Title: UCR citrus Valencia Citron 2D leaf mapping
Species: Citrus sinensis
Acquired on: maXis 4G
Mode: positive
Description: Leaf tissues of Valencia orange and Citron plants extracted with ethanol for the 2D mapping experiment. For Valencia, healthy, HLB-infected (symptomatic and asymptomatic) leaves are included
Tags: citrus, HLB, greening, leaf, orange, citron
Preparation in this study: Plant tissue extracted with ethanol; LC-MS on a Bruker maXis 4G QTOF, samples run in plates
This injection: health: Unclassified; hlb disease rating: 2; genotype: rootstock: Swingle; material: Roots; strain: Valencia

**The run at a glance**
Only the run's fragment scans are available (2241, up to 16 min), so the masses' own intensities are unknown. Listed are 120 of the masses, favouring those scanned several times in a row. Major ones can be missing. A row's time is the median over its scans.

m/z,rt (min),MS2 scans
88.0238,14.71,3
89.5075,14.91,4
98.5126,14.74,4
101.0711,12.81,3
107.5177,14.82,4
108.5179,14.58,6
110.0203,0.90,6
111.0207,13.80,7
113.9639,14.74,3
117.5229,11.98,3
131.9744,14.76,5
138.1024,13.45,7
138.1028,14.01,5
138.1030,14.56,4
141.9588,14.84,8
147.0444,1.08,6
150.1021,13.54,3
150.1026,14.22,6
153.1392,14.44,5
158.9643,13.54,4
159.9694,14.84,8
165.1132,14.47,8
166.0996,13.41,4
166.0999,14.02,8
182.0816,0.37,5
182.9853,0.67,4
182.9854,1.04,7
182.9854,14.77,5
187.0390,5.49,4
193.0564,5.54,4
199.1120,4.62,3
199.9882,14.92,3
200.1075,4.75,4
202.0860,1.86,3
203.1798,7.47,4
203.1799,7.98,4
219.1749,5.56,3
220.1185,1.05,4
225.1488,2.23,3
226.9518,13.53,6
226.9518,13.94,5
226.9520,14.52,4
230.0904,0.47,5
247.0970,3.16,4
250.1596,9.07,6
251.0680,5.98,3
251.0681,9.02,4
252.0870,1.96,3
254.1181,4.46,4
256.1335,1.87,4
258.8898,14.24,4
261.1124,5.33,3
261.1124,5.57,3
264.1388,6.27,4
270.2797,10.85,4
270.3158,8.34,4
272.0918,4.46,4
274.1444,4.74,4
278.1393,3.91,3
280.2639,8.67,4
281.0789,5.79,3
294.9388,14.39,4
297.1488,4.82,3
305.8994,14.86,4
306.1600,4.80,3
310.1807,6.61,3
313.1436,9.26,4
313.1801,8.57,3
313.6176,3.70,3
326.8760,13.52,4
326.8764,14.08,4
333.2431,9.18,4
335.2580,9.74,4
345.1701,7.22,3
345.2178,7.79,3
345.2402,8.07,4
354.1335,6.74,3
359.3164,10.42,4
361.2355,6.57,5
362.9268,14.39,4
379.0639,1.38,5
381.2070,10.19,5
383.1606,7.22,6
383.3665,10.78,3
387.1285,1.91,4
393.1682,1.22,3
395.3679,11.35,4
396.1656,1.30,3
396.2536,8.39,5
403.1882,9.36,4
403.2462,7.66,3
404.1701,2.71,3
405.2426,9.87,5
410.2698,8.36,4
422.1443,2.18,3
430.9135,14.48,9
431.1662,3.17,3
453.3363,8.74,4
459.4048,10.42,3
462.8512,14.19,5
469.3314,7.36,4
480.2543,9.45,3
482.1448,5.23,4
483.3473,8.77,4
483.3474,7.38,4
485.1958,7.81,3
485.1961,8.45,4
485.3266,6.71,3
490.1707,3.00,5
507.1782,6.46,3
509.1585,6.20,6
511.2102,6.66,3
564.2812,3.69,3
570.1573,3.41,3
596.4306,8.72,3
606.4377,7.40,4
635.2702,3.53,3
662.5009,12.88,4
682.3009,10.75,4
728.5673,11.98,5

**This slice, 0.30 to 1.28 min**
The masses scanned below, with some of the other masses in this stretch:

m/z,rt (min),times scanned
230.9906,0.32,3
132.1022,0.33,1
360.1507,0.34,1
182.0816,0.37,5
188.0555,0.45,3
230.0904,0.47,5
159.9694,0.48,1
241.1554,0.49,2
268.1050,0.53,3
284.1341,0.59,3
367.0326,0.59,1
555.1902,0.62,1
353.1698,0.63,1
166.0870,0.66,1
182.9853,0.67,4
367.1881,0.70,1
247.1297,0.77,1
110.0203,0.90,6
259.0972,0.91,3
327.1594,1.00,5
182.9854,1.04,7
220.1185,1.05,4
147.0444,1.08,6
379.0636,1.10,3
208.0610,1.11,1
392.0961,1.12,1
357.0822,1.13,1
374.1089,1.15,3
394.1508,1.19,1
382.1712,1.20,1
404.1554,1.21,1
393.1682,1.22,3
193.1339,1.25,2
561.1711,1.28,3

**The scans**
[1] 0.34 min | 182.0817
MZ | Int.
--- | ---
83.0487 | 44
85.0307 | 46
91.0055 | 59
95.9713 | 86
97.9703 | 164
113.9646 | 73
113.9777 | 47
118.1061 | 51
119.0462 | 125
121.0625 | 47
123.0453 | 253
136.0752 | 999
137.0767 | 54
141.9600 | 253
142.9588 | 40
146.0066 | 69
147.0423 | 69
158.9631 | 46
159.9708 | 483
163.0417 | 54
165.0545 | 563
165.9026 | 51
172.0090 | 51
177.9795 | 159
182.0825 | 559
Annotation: Best structure, with high confidence: Tyrosine, NC(Cc1ccc(O)cc1)C(=O)O (C9H11NO3, [M+H]+). Class: Carboxylic acids and derivatives.
Peaks:
m/z 83.0487 C5H7O+
m/z 123.0453 C7H7O2+
m/z 136.0752 C8H10NO+ tyrosine immonium
m/z 165.0545 C9H9O3+
m/z 182.0825 precursor
Structure candidates for C9H11NO3 [M+H]+, most likely first:
Tyrosine, NC(Cc1ccc(O)cc1)C(=O)O, p=91%
other, p=9%

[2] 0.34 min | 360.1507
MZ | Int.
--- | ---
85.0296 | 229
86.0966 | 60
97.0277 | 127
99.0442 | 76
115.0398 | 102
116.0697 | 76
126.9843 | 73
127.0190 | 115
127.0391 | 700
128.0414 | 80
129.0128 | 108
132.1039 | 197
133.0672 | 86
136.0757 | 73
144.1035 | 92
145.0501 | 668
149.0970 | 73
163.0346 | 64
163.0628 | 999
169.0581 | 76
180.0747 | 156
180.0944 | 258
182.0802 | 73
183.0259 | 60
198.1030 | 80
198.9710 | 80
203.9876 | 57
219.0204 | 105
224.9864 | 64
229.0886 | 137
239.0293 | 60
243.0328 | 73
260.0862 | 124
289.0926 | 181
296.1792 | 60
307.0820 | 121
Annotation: Ion formula C12H26NO11+; adduct and structure open.
Peaks:
m/z 85.0296 C4H5O2+
m/z 97.0277 C5H5O2+
m/z 99.0442 C5H7O2+
m/z 115.0398 C5H7O3+
m/z 127.0391 C6H7O3+
m/z 145.0501 C6H9O4+
m/z 149.0970 C10H13O+
m/z 182.0802 C9H12NO3+
m/z 243.0328 C6H11O10+
m/z 289.0926 C12H17O8+

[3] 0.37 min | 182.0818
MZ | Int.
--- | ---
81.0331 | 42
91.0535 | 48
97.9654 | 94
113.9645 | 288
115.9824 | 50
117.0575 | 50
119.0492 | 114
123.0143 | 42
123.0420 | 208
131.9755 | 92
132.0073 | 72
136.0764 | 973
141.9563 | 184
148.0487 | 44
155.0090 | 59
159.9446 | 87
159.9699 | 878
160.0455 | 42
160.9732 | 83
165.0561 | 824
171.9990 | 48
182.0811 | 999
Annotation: Best structure, with high confidence: Tyrosine, NC(Cc1ccc(O)cc1)C(=O)O (C9H11NO3, [M+H]+).
Peaks:
m/z 81.0331 C5H5O+
m/z 91.0535 C7H7+ benzyl/tropylium
m/z 119.0492 C8H7O+
m/z 136.0764 C8H10NO+ tyrosine immonium
m/z 165.0561 C9H9O3+
m/z 182.0811 precursor
Structure candidates for C9H11NO3 [M+H]+, most likely first:
Tyrosine, NC(Cc1ccc(O)cc1)C(=O)O, p=91%
other, p=9%

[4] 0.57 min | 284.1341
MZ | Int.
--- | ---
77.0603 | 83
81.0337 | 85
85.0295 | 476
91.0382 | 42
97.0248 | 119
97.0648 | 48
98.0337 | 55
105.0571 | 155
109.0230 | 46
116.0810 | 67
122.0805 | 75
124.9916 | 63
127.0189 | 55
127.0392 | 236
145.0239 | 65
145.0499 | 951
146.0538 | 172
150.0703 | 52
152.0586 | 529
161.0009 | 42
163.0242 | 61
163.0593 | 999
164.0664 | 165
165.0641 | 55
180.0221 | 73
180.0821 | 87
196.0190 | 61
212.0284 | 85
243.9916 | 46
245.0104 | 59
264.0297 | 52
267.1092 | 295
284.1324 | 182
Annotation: Ion C10H22NO8+, likely [M+NH4]+ of C10H18O8; structure open.
Peaks:
m/z 77.0603 C3H9O2+
m/z 81.0337 C5H5O+
m/z 85.0295 C4H5O2+
m/z 91.0382 C3H7O3+
m/z 97.0648 C6H9O+
m/z 127.0392 C6H7O3+
m/z 145.0499 C6H9O4+
m/z 163.0593 C6H11O5+
m/z 267.1092 C10H19O8+
m/z 284.1324 precursor

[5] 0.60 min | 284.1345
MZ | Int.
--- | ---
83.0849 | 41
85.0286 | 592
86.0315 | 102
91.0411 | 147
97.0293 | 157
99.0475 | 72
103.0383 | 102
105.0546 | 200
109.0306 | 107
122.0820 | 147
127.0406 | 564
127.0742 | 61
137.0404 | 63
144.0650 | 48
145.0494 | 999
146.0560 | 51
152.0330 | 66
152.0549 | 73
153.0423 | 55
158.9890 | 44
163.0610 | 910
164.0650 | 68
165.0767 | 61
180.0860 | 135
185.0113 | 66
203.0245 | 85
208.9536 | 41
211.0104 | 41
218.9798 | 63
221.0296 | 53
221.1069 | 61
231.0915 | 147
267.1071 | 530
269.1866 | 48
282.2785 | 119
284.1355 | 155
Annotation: Ion C10H22NO8+, likely [M+NH4]+ of C10H18O8; structure open.
Peaks:
m/z 83.0849 C6H11+
m/z 85.0286 C4H5O2+
m/z 97.0293 C5H5O2+
m/z 103.0383 C4H7O3+
m/z 105.0546 C4H9O3+
m/z 127.0406 C6H7O3+
m/z 127.0742 C7H11O2+
m/z 145.0494 C6H9O4+
m/z 152.0330 C7H6NO3+
m/z 152.0549 C4H10NO5+
m/z 163.0610 C6H11O5+
m/z 165.0767 C6H13O5+
m/z 180.0860 C6H14NO5+
m/z 267.1071 C10H19O8+
m/z 284.1355 precursor

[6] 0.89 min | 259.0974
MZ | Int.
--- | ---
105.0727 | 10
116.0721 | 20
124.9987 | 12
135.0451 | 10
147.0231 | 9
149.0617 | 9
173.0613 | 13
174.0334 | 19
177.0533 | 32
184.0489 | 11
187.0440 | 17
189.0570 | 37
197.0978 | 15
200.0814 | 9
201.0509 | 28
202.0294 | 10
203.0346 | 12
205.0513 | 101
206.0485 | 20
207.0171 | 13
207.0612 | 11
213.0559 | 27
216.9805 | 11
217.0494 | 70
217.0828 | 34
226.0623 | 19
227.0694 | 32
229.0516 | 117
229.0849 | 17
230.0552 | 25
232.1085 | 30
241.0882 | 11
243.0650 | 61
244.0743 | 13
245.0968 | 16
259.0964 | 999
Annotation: Ion formula C15H15O4+; adduct and structure open.
Peaks:
m/z 135.0451 C8H7O2+
m/z 173.0613 C11H9O2+
m/z 177.0533 C10H9O3+
m/z 197.0978 C14H13O+
m/z 203.0346 C11H7O4+
m/z 205.0513 C11H9O4+
m/z 213.0559 C13H9O3+
m/z 217.0494 C12H9O4+
m/z 227.0694 C14H11O3+
m/z 229.0516 C13H9O4+
m/z 229.0849 C14H13O3+
m/z 241.0882 C15H13O3+
m/z 243.0650 C14H11O4+
m/z 259.0964 precursor

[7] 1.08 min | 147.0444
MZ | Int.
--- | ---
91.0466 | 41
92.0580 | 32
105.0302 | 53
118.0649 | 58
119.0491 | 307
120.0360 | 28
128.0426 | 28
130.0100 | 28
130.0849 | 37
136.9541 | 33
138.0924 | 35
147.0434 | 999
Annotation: Ion formula C9H7O2+; adduct and structure open. A better scan would help confirm this.
Peaks:
m/z 119.0491 C8H7O+
m/z 147.0434 precursor

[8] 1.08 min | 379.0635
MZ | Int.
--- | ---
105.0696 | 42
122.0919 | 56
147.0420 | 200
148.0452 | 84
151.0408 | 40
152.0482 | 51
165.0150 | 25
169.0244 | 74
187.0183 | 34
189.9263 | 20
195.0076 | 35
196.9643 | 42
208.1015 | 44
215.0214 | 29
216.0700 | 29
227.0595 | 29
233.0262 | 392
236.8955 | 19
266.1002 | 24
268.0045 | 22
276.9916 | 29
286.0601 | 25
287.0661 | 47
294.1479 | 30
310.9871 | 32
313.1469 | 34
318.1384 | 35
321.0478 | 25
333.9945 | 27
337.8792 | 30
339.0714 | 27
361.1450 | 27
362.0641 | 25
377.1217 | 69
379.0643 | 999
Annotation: Ion formula probably C15H16NaO10+.
Peaks:
m/z 105.0696 C8H9+
m/z 147.0420 C7H8NaO2+
m/z 165.0150 C6H6NaO4+
m/z 233.0262 C6H10NaO8+
m/z 379.0643 precursor
Structure candidates for C15H16O10 [M+Na]+, most likely first:
Coumaroyl + C6H9O8, O=C(C=Cc1ccc(O)cc1)OC(C(=O)O)C(O)C(O)C(O)C(=O)O, p=31%
other, p=69%

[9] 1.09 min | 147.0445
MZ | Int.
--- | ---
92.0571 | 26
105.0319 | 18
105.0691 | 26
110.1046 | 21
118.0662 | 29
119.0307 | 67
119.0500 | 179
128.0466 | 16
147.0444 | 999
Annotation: Ion formula probably C9H7O2+.

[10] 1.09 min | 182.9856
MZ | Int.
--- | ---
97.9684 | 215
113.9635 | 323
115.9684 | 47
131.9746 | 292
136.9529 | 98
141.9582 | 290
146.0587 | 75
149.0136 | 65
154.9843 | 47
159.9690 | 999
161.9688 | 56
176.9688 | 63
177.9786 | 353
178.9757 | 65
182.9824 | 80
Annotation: Reads as inorganic or metal-containing ion.

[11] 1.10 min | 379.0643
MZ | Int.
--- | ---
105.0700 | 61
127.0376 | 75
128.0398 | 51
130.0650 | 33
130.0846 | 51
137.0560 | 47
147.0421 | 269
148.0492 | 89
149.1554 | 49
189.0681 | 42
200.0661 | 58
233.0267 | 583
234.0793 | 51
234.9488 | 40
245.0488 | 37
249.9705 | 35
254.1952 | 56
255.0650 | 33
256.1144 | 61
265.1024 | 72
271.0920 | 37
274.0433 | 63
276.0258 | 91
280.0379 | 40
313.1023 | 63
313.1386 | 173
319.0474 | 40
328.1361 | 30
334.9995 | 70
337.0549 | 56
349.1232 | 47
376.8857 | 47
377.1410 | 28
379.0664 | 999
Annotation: Ion formula probably C15H16NaO10+. A better scan would help confirm this.
Peaks:
m/z 105.0700 C8H9+
m/z 127.0376 C4H8NaO3+
m/z 147.0421 C7H8NaO2+
m/z 233.0267 C6H10NaO8+
m/z 255.0650 C13H12NaO4+
m/z 319.0474 C15H11O8+
m/z 334.9995 C12H8NaO10+
m/z 379.0664 precursor

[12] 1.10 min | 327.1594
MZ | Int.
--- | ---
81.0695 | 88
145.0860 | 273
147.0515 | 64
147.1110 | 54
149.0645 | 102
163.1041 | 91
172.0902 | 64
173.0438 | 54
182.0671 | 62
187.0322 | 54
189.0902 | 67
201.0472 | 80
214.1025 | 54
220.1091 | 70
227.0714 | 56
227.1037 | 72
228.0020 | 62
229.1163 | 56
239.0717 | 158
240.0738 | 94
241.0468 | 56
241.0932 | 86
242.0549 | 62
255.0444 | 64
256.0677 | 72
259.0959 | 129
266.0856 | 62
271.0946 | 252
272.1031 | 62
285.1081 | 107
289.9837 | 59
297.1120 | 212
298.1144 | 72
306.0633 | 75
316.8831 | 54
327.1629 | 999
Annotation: Ion formula probably C20H23O4+.

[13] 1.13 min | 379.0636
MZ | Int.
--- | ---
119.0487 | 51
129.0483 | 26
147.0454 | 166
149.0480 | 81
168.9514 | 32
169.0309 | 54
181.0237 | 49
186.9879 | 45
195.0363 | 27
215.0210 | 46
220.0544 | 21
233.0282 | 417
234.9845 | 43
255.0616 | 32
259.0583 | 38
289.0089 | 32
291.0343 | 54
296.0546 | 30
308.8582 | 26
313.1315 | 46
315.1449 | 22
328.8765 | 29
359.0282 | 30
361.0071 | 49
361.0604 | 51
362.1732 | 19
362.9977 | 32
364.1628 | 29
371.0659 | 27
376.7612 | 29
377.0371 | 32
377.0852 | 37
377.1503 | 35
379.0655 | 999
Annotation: Ion C15H16NaO10+, likely [M+Na]+ of C15H16O10; structure open.
Peaks:
m/z 119.0487 C8H7O+
m/z 147.0454 C9H7O2+
m/z 255.0616 C13H12NaO4+
m/z 379.0655 precursor
Structure candidates for C15H16O10 [M+Na]+, most likely first:
Coumaroyl + C6H9O8, O=C(C=Cc1ccc(O)cc1)OC(C(=O)O)C(O)C(O)C(O)C(=O)O, p=21%
other, p=79%

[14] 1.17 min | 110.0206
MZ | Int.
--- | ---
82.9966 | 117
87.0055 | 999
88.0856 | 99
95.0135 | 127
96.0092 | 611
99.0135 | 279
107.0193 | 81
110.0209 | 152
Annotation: No confident match or formula.

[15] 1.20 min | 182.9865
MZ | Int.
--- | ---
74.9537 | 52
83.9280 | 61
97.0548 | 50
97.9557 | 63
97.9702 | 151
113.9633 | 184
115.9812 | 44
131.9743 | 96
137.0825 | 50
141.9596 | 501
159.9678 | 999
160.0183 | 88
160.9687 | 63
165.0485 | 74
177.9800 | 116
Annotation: Reads as inorganic or metal-containing ion.

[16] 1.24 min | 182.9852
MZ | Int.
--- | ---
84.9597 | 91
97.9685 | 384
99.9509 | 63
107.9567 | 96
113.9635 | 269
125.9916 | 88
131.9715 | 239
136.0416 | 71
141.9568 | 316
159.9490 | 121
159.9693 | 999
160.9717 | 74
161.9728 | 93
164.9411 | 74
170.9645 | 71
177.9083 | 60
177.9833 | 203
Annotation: Reads as inorganic or metal-containing ion.

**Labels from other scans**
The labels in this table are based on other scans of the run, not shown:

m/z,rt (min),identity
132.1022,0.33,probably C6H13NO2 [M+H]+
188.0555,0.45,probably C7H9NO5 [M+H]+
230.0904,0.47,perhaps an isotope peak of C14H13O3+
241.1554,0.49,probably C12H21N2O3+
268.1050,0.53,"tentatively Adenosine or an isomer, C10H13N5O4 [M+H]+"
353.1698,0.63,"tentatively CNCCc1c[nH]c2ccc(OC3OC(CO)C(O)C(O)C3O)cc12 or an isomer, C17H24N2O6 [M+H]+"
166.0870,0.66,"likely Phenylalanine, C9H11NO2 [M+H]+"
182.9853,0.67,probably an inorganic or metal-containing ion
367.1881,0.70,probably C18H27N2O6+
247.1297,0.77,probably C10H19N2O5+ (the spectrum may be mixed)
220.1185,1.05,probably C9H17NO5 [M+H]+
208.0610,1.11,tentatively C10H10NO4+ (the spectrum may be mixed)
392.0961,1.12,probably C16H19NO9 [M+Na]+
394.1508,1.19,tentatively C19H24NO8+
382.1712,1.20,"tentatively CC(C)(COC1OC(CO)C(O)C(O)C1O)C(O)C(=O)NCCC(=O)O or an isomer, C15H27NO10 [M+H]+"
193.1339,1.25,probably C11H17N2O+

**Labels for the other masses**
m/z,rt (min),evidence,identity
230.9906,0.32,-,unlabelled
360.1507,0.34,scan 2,C12H26NO11+
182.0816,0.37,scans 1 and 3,"Tyrosine, C9H11NO3 [M+H]+"
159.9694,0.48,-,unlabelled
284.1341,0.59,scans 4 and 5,probably C10H18O8 [M+NH4]+
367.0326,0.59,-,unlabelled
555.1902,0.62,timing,probably [2M+Na]+ of the molecule that gives 284.1341 (C10H18O8)
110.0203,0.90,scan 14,unlabelled
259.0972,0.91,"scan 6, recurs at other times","C15H15O4+ (perhaps background, or a peak's tail)"
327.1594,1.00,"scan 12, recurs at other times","tentatively C20H23O4+ (perhaps background, or a peak's tail)"
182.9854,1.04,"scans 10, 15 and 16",probably an inorganic or metal-containing ion
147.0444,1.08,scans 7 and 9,probably C9H7O2+
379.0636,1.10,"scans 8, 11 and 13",probably C15H16O10 [M+Na]+
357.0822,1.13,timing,probably [M+H]+ of the molecule that gives 379.0636 (C15H16O10)
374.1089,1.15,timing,probably [M+NH4]+ of the molecule that gives 379.0636 (C15H16O10)
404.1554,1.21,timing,probably [M+Na]+ of the molecule that gives 382.1712 (C15H27NO10)
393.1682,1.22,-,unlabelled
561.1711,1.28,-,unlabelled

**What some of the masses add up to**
- At 0.59 min, 2 masses probably come from one molecule, C10H18O8: 284.1341 [M+NH4]+ and 555.1902 [2M+Na]+.
- At 1.10 min, 3 masses probably come from one molecule, C15H16O10: 379.0636 [M+Na]+, 357.0822 [M+H]+ and 374.1089 [M+NH4]+.
- At 1.20 min, 2 masses probably come from one molecule, tentatively CC(C)(COC1OC(CO)C(O)C(O)C1O)C(O)C(=O)NCCC(=O)O or an isomer (C15H27NO10): 382.1712 [M+H]+ and 404.1554 [M+Na]+.